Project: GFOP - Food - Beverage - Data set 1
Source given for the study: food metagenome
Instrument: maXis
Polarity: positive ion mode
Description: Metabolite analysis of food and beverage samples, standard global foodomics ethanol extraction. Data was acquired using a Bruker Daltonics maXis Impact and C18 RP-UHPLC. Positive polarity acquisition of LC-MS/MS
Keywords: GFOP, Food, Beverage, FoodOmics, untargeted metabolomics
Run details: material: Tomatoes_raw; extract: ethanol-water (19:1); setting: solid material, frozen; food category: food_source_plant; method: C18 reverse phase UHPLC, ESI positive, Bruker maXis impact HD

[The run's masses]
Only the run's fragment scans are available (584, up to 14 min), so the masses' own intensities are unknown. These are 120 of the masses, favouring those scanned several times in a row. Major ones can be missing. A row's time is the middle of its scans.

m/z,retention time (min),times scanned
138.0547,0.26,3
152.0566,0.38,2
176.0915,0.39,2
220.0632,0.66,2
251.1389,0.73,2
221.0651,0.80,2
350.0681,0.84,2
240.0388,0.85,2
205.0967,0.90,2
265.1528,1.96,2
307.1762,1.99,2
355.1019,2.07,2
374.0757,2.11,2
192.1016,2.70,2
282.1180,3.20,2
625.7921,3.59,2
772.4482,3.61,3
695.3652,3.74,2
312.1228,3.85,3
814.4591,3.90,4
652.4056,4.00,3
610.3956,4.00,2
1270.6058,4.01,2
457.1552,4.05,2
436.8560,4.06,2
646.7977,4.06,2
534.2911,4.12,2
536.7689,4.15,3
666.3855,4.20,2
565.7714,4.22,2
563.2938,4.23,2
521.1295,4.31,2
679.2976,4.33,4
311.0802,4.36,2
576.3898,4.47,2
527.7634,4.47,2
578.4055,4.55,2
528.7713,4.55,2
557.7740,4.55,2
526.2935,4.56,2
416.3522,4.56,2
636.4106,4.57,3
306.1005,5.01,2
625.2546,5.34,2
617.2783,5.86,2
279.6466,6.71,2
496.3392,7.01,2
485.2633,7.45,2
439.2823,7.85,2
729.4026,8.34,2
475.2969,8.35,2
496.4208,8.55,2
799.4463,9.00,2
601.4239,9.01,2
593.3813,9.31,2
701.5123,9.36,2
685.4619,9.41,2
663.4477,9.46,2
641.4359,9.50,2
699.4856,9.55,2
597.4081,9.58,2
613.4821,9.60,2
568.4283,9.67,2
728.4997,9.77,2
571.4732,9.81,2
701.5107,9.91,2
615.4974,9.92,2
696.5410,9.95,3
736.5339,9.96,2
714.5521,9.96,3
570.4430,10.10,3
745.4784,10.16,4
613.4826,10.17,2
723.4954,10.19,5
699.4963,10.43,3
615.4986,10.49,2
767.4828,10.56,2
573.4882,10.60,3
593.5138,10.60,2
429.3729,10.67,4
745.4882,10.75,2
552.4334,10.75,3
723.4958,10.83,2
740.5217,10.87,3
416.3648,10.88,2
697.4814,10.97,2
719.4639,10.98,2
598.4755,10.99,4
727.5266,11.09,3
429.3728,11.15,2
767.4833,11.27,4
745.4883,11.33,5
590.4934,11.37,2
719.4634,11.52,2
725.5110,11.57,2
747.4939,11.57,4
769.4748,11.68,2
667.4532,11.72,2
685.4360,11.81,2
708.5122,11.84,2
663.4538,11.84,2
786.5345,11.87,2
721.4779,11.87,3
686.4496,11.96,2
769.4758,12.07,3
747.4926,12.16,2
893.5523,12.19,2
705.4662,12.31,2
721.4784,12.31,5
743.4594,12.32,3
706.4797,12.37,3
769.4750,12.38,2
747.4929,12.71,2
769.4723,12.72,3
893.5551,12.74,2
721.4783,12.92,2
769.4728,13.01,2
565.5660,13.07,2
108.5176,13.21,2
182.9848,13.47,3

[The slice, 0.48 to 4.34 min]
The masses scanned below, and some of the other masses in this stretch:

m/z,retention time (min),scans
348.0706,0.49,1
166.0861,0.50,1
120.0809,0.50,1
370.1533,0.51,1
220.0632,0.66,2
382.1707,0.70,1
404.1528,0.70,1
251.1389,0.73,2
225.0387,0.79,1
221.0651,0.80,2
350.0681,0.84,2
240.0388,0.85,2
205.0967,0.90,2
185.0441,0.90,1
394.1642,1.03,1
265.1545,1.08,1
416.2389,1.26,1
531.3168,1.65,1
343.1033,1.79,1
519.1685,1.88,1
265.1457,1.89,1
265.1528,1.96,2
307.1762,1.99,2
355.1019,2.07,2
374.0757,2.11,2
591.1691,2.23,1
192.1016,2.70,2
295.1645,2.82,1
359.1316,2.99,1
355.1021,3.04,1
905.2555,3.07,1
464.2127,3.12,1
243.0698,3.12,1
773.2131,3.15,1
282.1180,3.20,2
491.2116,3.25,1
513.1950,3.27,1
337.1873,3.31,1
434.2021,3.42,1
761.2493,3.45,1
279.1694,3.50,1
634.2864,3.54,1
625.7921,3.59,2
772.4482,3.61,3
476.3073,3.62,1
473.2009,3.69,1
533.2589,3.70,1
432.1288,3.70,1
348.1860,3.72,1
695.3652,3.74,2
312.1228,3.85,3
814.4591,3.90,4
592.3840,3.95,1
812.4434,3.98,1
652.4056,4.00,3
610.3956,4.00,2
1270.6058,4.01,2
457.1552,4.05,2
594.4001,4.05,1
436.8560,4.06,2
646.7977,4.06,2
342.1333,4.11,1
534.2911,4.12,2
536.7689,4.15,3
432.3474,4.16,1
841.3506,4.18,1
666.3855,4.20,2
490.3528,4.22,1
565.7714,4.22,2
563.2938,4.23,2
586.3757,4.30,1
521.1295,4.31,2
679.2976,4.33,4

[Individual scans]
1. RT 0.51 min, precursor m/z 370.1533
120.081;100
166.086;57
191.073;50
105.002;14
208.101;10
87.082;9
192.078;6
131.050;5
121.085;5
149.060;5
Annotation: Ion C14H28NO8S+, likely [M+H]+ of C14H27NO8S; structure open. A better scan would help confirm this. (p = 0.76).
Peaks: m/z 191.073 C8H15O3S+ | m/z 166.086 C9H12NO2+ | m/z 149.060 C9H9O2+ | m/z 120.081 C8H10N+

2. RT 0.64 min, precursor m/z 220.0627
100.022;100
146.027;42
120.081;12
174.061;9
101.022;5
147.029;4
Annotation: Ion C8H14NO4S+, likely [M+H]+ of C8H13NO4S; structure open. (p = 0.99).
Peaks: m/z 146.027 C5H8NO2S+ (C3H6O2 lost) | m/z 120.081 C8H10N+ | m/z 100.022 C4H6NS+
Ranked candidates for C8H13NO4S [M+H]+: 5-ethoxycarbonylthiomorpholine-3-carboxylic acid, CCOC(=O)C1CSCC(C(=O)O)N1 0.18 | none of these 0.82

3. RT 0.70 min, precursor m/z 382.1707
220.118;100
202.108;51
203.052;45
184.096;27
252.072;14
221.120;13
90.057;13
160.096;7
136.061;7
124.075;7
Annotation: [M+H]+ of C15H27NO10; a weak lead is CC(C)(COC1OC(CO)C(O)C(O)C1O)C(O)C(=O)NCCC(=O)O or something close to it. (p = 0.56).
Peaks: m/z 252.072 C8H14NO8+ | m/z 220.118 C9H18NO5+ | m/z 202.108 C9H16NO4+ | m/z 184.096 C9H14NO3+ | m/z 160.096 C7H14NO3+ | m/z 124.075 C7H10NO+
Ranked candidates for C15H27NO10 [M+H]+: CC(C)(COC1OC(CO)C(O)C(O)C1O)C(O)C(=O)NCCC(=O)O 0.24 | none of these 0.76

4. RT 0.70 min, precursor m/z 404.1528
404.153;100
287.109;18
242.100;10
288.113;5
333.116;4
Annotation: Elutes with scan 3, and the two masses fit one molecule, C15H27NO10, as [M+H]+ there and [M+Na]+ here. The ion is then C15H27NNaO10+.
Peaks: m/z 404.153 C15H27NNaO10+ precursor | m/z 287.109 C11H20NaO7+ | m/z 242.100 C9H17NNaO5+
Ranked candidates for C15H27NO10 [M+Na]+: CC(C)(COC1OC(CO)C(O)C(O)C1O)C(O)C(=O)NCCC(=O)O 0.19 | none of these 0.81

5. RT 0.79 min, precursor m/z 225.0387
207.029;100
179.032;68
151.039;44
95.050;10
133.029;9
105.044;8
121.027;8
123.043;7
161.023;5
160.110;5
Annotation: Ion formula probably C10H9O6+. The call may need more than this one scan. (p = 0.62).
Peaks: m/z 207.029 C10H7O5+ (H2O lost) | m/z 161.023 C9H5O3+ (CH2O2 + H2O lost) | m/z 151.039 C8H7O3+ (C2H2O3 lost) | m/z 133.029 C8H5O2+ (C2H4O4 lost) | m/z 95.050 C6H7O+

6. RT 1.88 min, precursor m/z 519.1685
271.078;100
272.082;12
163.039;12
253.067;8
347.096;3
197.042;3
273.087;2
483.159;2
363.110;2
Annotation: Unassigned.

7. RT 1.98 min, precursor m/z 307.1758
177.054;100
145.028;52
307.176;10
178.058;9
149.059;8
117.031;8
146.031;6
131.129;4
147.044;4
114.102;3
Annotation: Tentative: Feruloyl agmatine (C15H22N4O3, [M+H]+), COc1cc(C=CC(=O)NCCCCN=C(N)N)ccc1O, or a close isomer.
Peaks: m/z 307.176 C15H23N4O3+ precursor | m/z 177.054 C10H9O3+ | m/z 149.059 C9H9O2+ | m/z 145.028 C9H5O2+ | m/z 131.129 C5H15N4+ | m/z 114.102 C5H12N3+

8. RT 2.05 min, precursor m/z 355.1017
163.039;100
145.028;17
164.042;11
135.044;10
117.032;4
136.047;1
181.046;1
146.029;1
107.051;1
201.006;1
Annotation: Neutral formula C16H18O9 ([M+H]+); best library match Chlorogenic Acid, SMILES O=C(C=Cc1ccc(O)c(O)c1)OC1CC(O)(C(=O)O)CC(O)C1O. Ambiguous: Cryptochlorogenic acid (O=C(C=Cc1ccc(O)c(O)c1)OC1C(O)CC(O)(C(=O)O)CC1O) fits too.
Peaks: m/z 163.039 C9H7O3+ | m/z 145.028 C9H5O2+ | m/z 135.044 C8H7O2+

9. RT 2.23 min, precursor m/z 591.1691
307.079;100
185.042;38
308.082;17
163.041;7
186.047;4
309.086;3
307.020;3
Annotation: The ion is C26H32NaO14+. (p = 0.96).
Peaks: m/z 307.079 C13H16NaO7+ | m/z 185.042 C6H10NaO5+

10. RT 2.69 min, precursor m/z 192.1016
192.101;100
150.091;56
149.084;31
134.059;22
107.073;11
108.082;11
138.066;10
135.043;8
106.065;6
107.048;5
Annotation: The ion is C11H14NO2+. (p = 1.00).
Peaks: m/z 192.101 C11H14NO2+ precursor | m/z 150.091 C9H12NO+ (C2H2O lost) | m/z 149.084 C9H11NO+• | m/z 138.066 C8H10O2+• | m/z 135.043 C8H7O2+ (C3H7N lost) | m/z 107.073 C7H9N+• | m/z 106.065 C7H8N+ (C4H6O2 lost)

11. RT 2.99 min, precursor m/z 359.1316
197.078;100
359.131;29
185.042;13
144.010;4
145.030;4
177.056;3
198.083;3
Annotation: Ion C14H24NaO9+, likely [M+Na]+ of C14H24O9; structure open. (p = 0.99).
Peaks: m/z 359.131 C14H24NaO9+ precursor | m/z 197.078 C8H14NaO4+ | m/z 185.042 C6H10NaO5+

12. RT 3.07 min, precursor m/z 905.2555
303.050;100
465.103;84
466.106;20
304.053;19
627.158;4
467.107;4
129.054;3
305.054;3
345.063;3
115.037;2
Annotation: Ion C38H49O25+, likely [M+H]+ of C38H48O25; structure open. (p = 0.97).
Peaks: m/z 465.103 C21H21O12+ | m/z 303.050 C15H11O7+

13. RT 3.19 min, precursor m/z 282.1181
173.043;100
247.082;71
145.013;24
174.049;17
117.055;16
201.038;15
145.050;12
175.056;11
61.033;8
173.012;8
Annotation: Losses from the precursor: H2O + NH3 to 247.082. By mass alone: 117.055 C5H9O3+.

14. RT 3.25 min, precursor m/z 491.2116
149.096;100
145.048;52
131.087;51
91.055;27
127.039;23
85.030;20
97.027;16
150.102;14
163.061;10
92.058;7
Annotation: By mass alone: 149.096 C10H13O+, 127.039 C6H7O3+.

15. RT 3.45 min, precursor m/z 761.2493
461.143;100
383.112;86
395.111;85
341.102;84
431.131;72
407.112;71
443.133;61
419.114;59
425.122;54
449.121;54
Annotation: Ion C33H45O20+, likely [M+H]+ of C33H44O20; structure open. (p = 0.93).
Peaks: m/z 461.143 C23H25O10+ | m/z 443.133 C23H23O9+ | m/z 431.131 C22H23O9+ | m/z 407.112 C23H19O7+ | m/z 395.111 C22H19O7+ | m/z 383.112 C21H19O7+ | m/z 341.102 C19H17O6+

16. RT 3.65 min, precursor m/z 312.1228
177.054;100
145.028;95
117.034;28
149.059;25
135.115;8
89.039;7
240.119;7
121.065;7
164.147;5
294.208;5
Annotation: The ion is C18H18NO4+. (p = 1.00).
Peaks: m/z 177.054 C10H9O3+ | m/z 149.059 C9H9O2+ | m/z 145.028 C9H5O2+ | m/z 121.065 C8H9O+ | m/z 117.034 C8H5O+ | m/z 89.039 C7H5+

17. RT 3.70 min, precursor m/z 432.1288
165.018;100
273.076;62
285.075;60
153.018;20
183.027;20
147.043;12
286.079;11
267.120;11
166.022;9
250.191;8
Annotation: Ion formula probably C21H22NO9+. A better scan would help confirm this. (p = 0.83).
Peaks: m/z 285.075 C16H13O5+ | m/z 273.076 C15H13O5+ | m/z 165.018 C8H5O4+ | m/z 153.018 C7H5O4+ | m/z 147.043 C9H7O2+

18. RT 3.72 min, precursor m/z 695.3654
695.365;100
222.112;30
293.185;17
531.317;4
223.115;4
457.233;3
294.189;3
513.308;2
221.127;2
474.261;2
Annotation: Ion C37H51N4O9+, likely [M+H]+ of C37H50N4O9; structure open. (p = 0.99).
Peaks: m/z 695.365 C37H51N4O9+ precursor | m/z 531.317 C28H43N4O6+ | m/z 457.233 C25H33N2O6+ | m/z 293.185 C16H25N2O3+ | m/z 222.112 C12H16NO3+ | m/z 221.127 C12H17N2O2+
Ranked candidates for C37H50N4O9 [M+H]+: NCCCN(CCCCN(CCCNC(=O)CCc1ccc(O)c(O)c1)C(=O)CCc1ccc(O)c(O)c1)C(=O)CCc1ccc(O)c(O)c1 0.19 | O=C(CCc1ccc(O)c(O)c1)NCCCNCCCCN(CCCNC(=O)CCc1ccc(O)c(O)c1)C(=O)CCc1ccc(O)c(O)c1 (in silico) 0.19 | none of these 0.62

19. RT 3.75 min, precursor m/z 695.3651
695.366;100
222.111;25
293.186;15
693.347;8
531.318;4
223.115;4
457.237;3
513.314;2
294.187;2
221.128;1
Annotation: Ion C37H51N4O9+, likely [M+H]+ of C37H50N4O9; structure open. (p = 0.97).
Peaks: m/z 695.366 C37H51N4O9+ precursor | m/z 513.314 C26H45N2O8+ | m/z 457.237 C30H33O4+ | m/z 293.186 C16H25N2O3+ | m/z 222.111 C12H16NO3+ | m/z 221.128 C12H17N2O2+
Ranked candidates for C37H50N4O9 [M+H]+: NCCCN(CCCCN(CCCNC(=O)CCc1ccc(O)c(O)c1)C(=O)CCc1ccc(O)c(O)c1)C(=O)CCc1ccc(O)c(O)c1 0.19 | O=C(CCc1ccc(O)c(O)c1)NCCCNCCCCN(CCCNC(=O)CCc1ccc(O)c(O)c1)C(=O)CCc1ccc(O)c(O)c1 (in silico) 0.19 | none of these 0.62

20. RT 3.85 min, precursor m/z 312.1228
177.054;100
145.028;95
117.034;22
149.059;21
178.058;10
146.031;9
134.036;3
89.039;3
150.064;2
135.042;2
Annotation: The ion is C18H18NO4+. (p = 1.00).
Peaks: m/z 177.054 C10H9O3+ | m/z 149.059 C9H9O2+ | m/z 145.028 C9H5O2+ | m/z 117.034 C8H5O+

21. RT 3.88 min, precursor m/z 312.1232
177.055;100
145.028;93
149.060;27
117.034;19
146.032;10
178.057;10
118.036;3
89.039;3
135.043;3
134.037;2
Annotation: The ion is C18H18NO4+. (p = 1.00).
Peaks: m/z 177.055 C10H9O3+ | m/z 149.060 C9H9O2+ | m/z 145.028 C9H5O2+

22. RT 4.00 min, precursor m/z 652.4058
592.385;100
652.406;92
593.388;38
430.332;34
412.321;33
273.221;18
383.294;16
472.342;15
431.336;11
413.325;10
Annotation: The ion is C35H58NO10+. (p = 0.96).
Peaks: m/z 652.406 C35H58NO10+ precursor | m/z 592.385 C33H54NO8+ (C2H4O2 lost) | m/z 472.342 C29H46NO4+ | m/z 430.332 C27H44NO3+ | m/z 412.321 C27H42NO2+ | m/z 383.294 C26H39O2+ | m/z 273.221 C19H29O+

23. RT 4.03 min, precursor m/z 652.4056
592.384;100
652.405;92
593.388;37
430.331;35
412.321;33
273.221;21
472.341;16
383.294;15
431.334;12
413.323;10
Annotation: Ion C35H58NO10+, likely [M+H]+ of C35H57NO10; structure open. (p = 0.95).
Peaks: m/z 652.405 C35H58NO10+ precursor | m/z 592.384 C33H54NO8+ (C2H4O2 lost) | m/z 472.341 C29H46NO4+ | m/z 430.331 C27H44NO3+ | m/z 412.321 C27H42NO2+ | m/z 383.294 C26H39O2+ | m/z 273.221 C19H29O+
Ranked candidates for C35H57NO10 [M+H]+: CC(=O)OC1CC(CO)CNC12OC1CC3C4CCC5CC(OC6OC(CO)C(O)C(O)C6O)CCC5(C)C4CCC3(C)C1C2C (in silico) 0.15 | none of these 0.85

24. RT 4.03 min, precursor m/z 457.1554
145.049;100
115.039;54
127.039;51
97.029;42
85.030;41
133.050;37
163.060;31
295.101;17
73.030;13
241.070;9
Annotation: The ion is C17H29O14+. (p = 0.97).
Peaks: m/z 295.101 C11H19O9+ | m/z 241.070 C11H13O6+ | m/z 163.060 C6H11O5+ | m/z 145.049 C6H9O4+ | m/z 133.050 C5H9O4+ | m/z 127.039 C6H7O3+ | m/z 115.039 C5H7O3+ | m/z 97.029 C5H5O2+

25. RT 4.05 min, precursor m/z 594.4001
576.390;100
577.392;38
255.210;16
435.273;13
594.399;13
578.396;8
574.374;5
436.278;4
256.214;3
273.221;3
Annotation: Ion C33H56NO8+, likely [M+H]+ of C33H55NO8; structure open. (p = 0.94).
Peaks: m/z 594.399 C33H56NO8+ precursor | m/z 576.390 C33H54NO7+ (H2O lost) | m/z 435.273 C25H39O6+ | m/z 255.210 C19H27+
Ranked candidates for C33H55NO8 [M+H]+: CC1CNC2(OC3CC4C5CCC6CC(OC7OC(CO)C(O)C(O)C7O)CCC6(C)C5CCC4(C)C3C2C)C(O)C1 (in silico) 0.18 | none of these 0.82

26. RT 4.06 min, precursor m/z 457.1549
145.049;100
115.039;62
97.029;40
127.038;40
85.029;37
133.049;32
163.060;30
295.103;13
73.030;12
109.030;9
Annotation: The ion is C17H29O14+. (p = 0.97). Class: Organooxygen compounds.
Peaks: m/z 295.103 C11H19O9+ | m/z 163.060 C6H11O5+ | m/z 145.049 C6H9O4+ | m/z 133.049 C5H9O4+ | m/z 127.038 C6H7O3+ | m/z 115.039 C5H7O3+ | m/z 97.029 C5H5O2+ | m/z 85.029 C4H5O2+

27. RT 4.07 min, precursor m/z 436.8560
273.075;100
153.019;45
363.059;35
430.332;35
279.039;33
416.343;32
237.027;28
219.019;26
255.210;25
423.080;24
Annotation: No annotation.

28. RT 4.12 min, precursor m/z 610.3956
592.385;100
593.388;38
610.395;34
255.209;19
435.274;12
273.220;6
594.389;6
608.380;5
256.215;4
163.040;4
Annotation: Ion C33H56NO9+, likely [M+H]+ of C33H55NO9; structure open. (p = 0.94). Class: Steroids and steroid derivatives.
Peaks: m/z 610.395 C33H56NO9+ precursor | m/z 592.385 C33H54NO8+ (H2O lost) | m/z 435.274 C25H39O6+ | m/z 273.220 C19H29O+ | m/z 255.209 C19H27+
Ranked candidates for C33H55NO9 [M+H]+: CC1C2C(CC3C4CCC5CC(OC6OC(CO)C(O)C(O)C6O)CCC5(C)C4CCC32C)OC12NCC(CO)CC2O (in silico) 0.18 | none of these 0.82

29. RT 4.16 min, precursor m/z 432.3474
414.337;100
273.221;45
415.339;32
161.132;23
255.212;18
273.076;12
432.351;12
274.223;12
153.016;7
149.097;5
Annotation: Ion C27H46NO3+, likely [M+H]+ of C27H45NO3; structure open. A better scan would help confirm this. (p = 0.92).
Peaks: m/z 432.351 C27H46NO3+ precursor | m/z 414.337 C27H44NO2+ (H2O lost) | m/z 273.221 C19H29O+ | m/z 161.132 C12H17+
Ranked candidates for C27H45NO3 [M+H]+: CC1CNC2(OC3CC4C5CCC6CC(O)CCC6(C)C5CCC4(C)C3C2C)C(O)C1 0.16 | Peimine, CC1CCC2N(C1)CC1C3CC4C(CC(O)C5CC(O)CCC54C)C3CCC1C2(C)O 0.08 | CC1CNC2C(C)C3C(CC4C5CCC6CC(O)CCC6(C)C5CCC43C)OC2(O)C1 0.08 | CC1CNC2(CC1O)OC1CC3C4CCC5CC(O)CCC5(C)C4CCC3(C)C1C2C 0.04 | none of these 0.64

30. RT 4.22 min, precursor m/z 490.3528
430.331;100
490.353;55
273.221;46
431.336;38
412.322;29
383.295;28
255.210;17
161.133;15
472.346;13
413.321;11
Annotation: Ion C29H48NO5+, likely [M+H]+ of C29H47NO5; structure open. (p = 0.94).
Peaks: m/z 490.353 C29H48NO5+ precursor | m/z 430.331 C27H44NO3+ (C2H4O2 lost) | m/z 412.322 C27H42NO2+ (C2H6O3 lost) | m/z 383.295 C26H39O2+ | m/z 273.221 C19H29O+ | m/z 255.210 C19H27+ | m/z 161.133 C12H17+
Ranked candidates for C29H47NO5 [M+H]+: CC(=O)OC1CC(CO)CNC12OC1CC3C4CCC5CC(O)CCC5(C)C4CCC3(C)C1C2C (in silico) 0.15 | CC(=O)OC1CCC2(C)C(CCC3C2CCC2(C)C3CC3OC4(NCC(CO)CC4O)C(C)C32)C1 (in silico) 0.03 | none of these 0.82

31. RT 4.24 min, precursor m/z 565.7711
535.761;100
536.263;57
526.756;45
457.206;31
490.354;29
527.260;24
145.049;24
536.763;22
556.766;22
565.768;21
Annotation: Losses from the precursor: CH2O to 535.761.

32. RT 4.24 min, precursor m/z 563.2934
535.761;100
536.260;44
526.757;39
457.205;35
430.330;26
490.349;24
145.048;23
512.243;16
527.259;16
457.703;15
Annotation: Not annotated.

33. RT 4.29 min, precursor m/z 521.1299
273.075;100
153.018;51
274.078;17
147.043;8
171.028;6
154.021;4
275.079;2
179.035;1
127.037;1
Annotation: The ion is C24H25O13+. (p = 1.00).
Peaks: m/z 273.075 C15H13O5+ | m/z 171.028 C7H7O5+ | m/z 153.018 C7H5O4+ | m/z 147.043 C9H7O2+

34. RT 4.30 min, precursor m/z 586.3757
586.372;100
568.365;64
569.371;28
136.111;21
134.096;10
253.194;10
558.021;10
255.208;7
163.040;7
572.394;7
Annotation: Ion C34H52NO7+, likely [M+H]+ of C34H51NO7; structure open. (p = 0.75).
Peaks: m/z 586.372 C34H52NO7+ precursor | m/z 568.365 C34H50NO6+ (H2O lost) | m/z 253.194 C19H25+ | m/z 163.040 C9H7O3+ | m/z 136.111 C9H14N+ | m/z 134.096 C9H12N+

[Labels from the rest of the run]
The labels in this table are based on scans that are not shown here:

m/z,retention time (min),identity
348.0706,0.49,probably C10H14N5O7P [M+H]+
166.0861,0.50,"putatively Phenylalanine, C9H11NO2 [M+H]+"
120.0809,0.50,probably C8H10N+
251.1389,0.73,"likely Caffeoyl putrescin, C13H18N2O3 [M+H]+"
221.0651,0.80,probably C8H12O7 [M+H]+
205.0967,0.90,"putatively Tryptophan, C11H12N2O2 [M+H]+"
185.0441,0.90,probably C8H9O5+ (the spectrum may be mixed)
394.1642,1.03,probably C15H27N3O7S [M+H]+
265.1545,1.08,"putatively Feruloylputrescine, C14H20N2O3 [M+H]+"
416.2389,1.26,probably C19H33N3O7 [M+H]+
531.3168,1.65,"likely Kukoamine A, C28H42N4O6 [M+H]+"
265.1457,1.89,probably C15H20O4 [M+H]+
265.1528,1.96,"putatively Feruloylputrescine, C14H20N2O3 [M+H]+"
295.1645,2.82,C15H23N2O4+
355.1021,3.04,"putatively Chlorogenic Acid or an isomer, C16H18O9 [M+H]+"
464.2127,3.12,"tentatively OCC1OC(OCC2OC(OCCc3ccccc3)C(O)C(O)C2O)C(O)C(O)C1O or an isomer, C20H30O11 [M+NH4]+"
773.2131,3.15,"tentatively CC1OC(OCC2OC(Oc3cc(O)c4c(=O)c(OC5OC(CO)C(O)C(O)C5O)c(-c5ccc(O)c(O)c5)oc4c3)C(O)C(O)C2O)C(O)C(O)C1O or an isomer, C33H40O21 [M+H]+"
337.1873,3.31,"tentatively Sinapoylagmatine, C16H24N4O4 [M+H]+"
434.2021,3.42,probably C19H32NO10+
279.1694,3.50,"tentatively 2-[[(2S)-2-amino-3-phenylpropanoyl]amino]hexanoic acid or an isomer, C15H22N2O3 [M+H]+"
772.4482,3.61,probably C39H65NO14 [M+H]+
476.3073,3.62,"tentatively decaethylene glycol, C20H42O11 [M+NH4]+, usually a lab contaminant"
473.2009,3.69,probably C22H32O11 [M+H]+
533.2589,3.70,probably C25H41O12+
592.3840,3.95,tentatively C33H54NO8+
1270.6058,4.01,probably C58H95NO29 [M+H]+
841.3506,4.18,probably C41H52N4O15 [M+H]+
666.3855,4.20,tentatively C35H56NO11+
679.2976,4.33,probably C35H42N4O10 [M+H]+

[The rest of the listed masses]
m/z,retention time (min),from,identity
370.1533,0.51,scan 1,probably C14H27NO8S [M+H]+
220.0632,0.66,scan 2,probably C8H13NO4S [M+H]+
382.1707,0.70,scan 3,"tentatively CC(C)(COC1OC(CO)C(O)C(O)C1O)C(O)C(=O)NCCC(=O)O or an isomer, C15H27NO10 [M+H]+"
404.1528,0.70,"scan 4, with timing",probably [M+Na]+ of the molecule that gives 382.1707 (C15H27NO10)
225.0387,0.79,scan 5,tentatively C10H9O6+
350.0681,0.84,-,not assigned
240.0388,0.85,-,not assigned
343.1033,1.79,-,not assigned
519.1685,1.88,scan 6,not assigned
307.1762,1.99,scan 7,"tentatively Feruloyl agmatine or an isomer, C15H22N4O3 [M+H]+"
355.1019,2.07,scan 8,"putatively Chlorogenic Acid or an isomer, C16H18O9 [M+H]+"
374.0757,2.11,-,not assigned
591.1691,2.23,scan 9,C26H32NaO14+
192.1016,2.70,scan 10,C11H14NO2+
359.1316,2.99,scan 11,probably C14H24O9 [M+Na]+
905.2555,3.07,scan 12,probably C38H48O25 [M+H]+
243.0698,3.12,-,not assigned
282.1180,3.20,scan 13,not assigned
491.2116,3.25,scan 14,not assigned
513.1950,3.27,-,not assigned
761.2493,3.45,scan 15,probably C33H44O20 [M+H]+
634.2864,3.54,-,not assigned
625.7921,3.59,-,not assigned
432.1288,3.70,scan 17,tentatively C21H22NO9+
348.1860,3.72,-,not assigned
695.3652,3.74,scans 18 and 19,probably C37H50N4O9 [M+H]+
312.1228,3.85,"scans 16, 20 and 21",C18H18NO4+
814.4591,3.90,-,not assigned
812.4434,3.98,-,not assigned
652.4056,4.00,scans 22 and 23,probably C35H57NO10 [M+H]+
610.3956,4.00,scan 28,probably C33H55NO9 [M+H]+
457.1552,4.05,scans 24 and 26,C17H29O14+
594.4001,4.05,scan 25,probably C33H55NO8 [M+H]+
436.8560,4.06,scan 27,not assigned
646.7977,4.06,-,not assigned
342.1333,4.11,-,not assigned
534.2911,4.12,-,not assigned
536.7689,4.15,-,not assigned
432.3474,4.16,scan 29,probably C27H45NO3 [M+H]+
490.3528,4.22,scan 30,probably C29H47NO5 [M+H]+
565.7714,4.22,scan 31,not assigned
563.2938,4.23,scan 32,not assigned
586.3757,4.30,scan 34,probably C34H51NO7 [M+H]+
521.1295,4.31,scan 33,C24H25O13+

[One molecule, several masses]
- At 0.70 min, 2 masses probably come from one molecule, tentatively CC(C)(COC1OC(CO)C(O)C(O)C1O)C(O)C(=O)NCCC(=O)O or an isomer (C15H27NO10): 382.1707 [M+H]+ and 404.1528 [M+Na]+.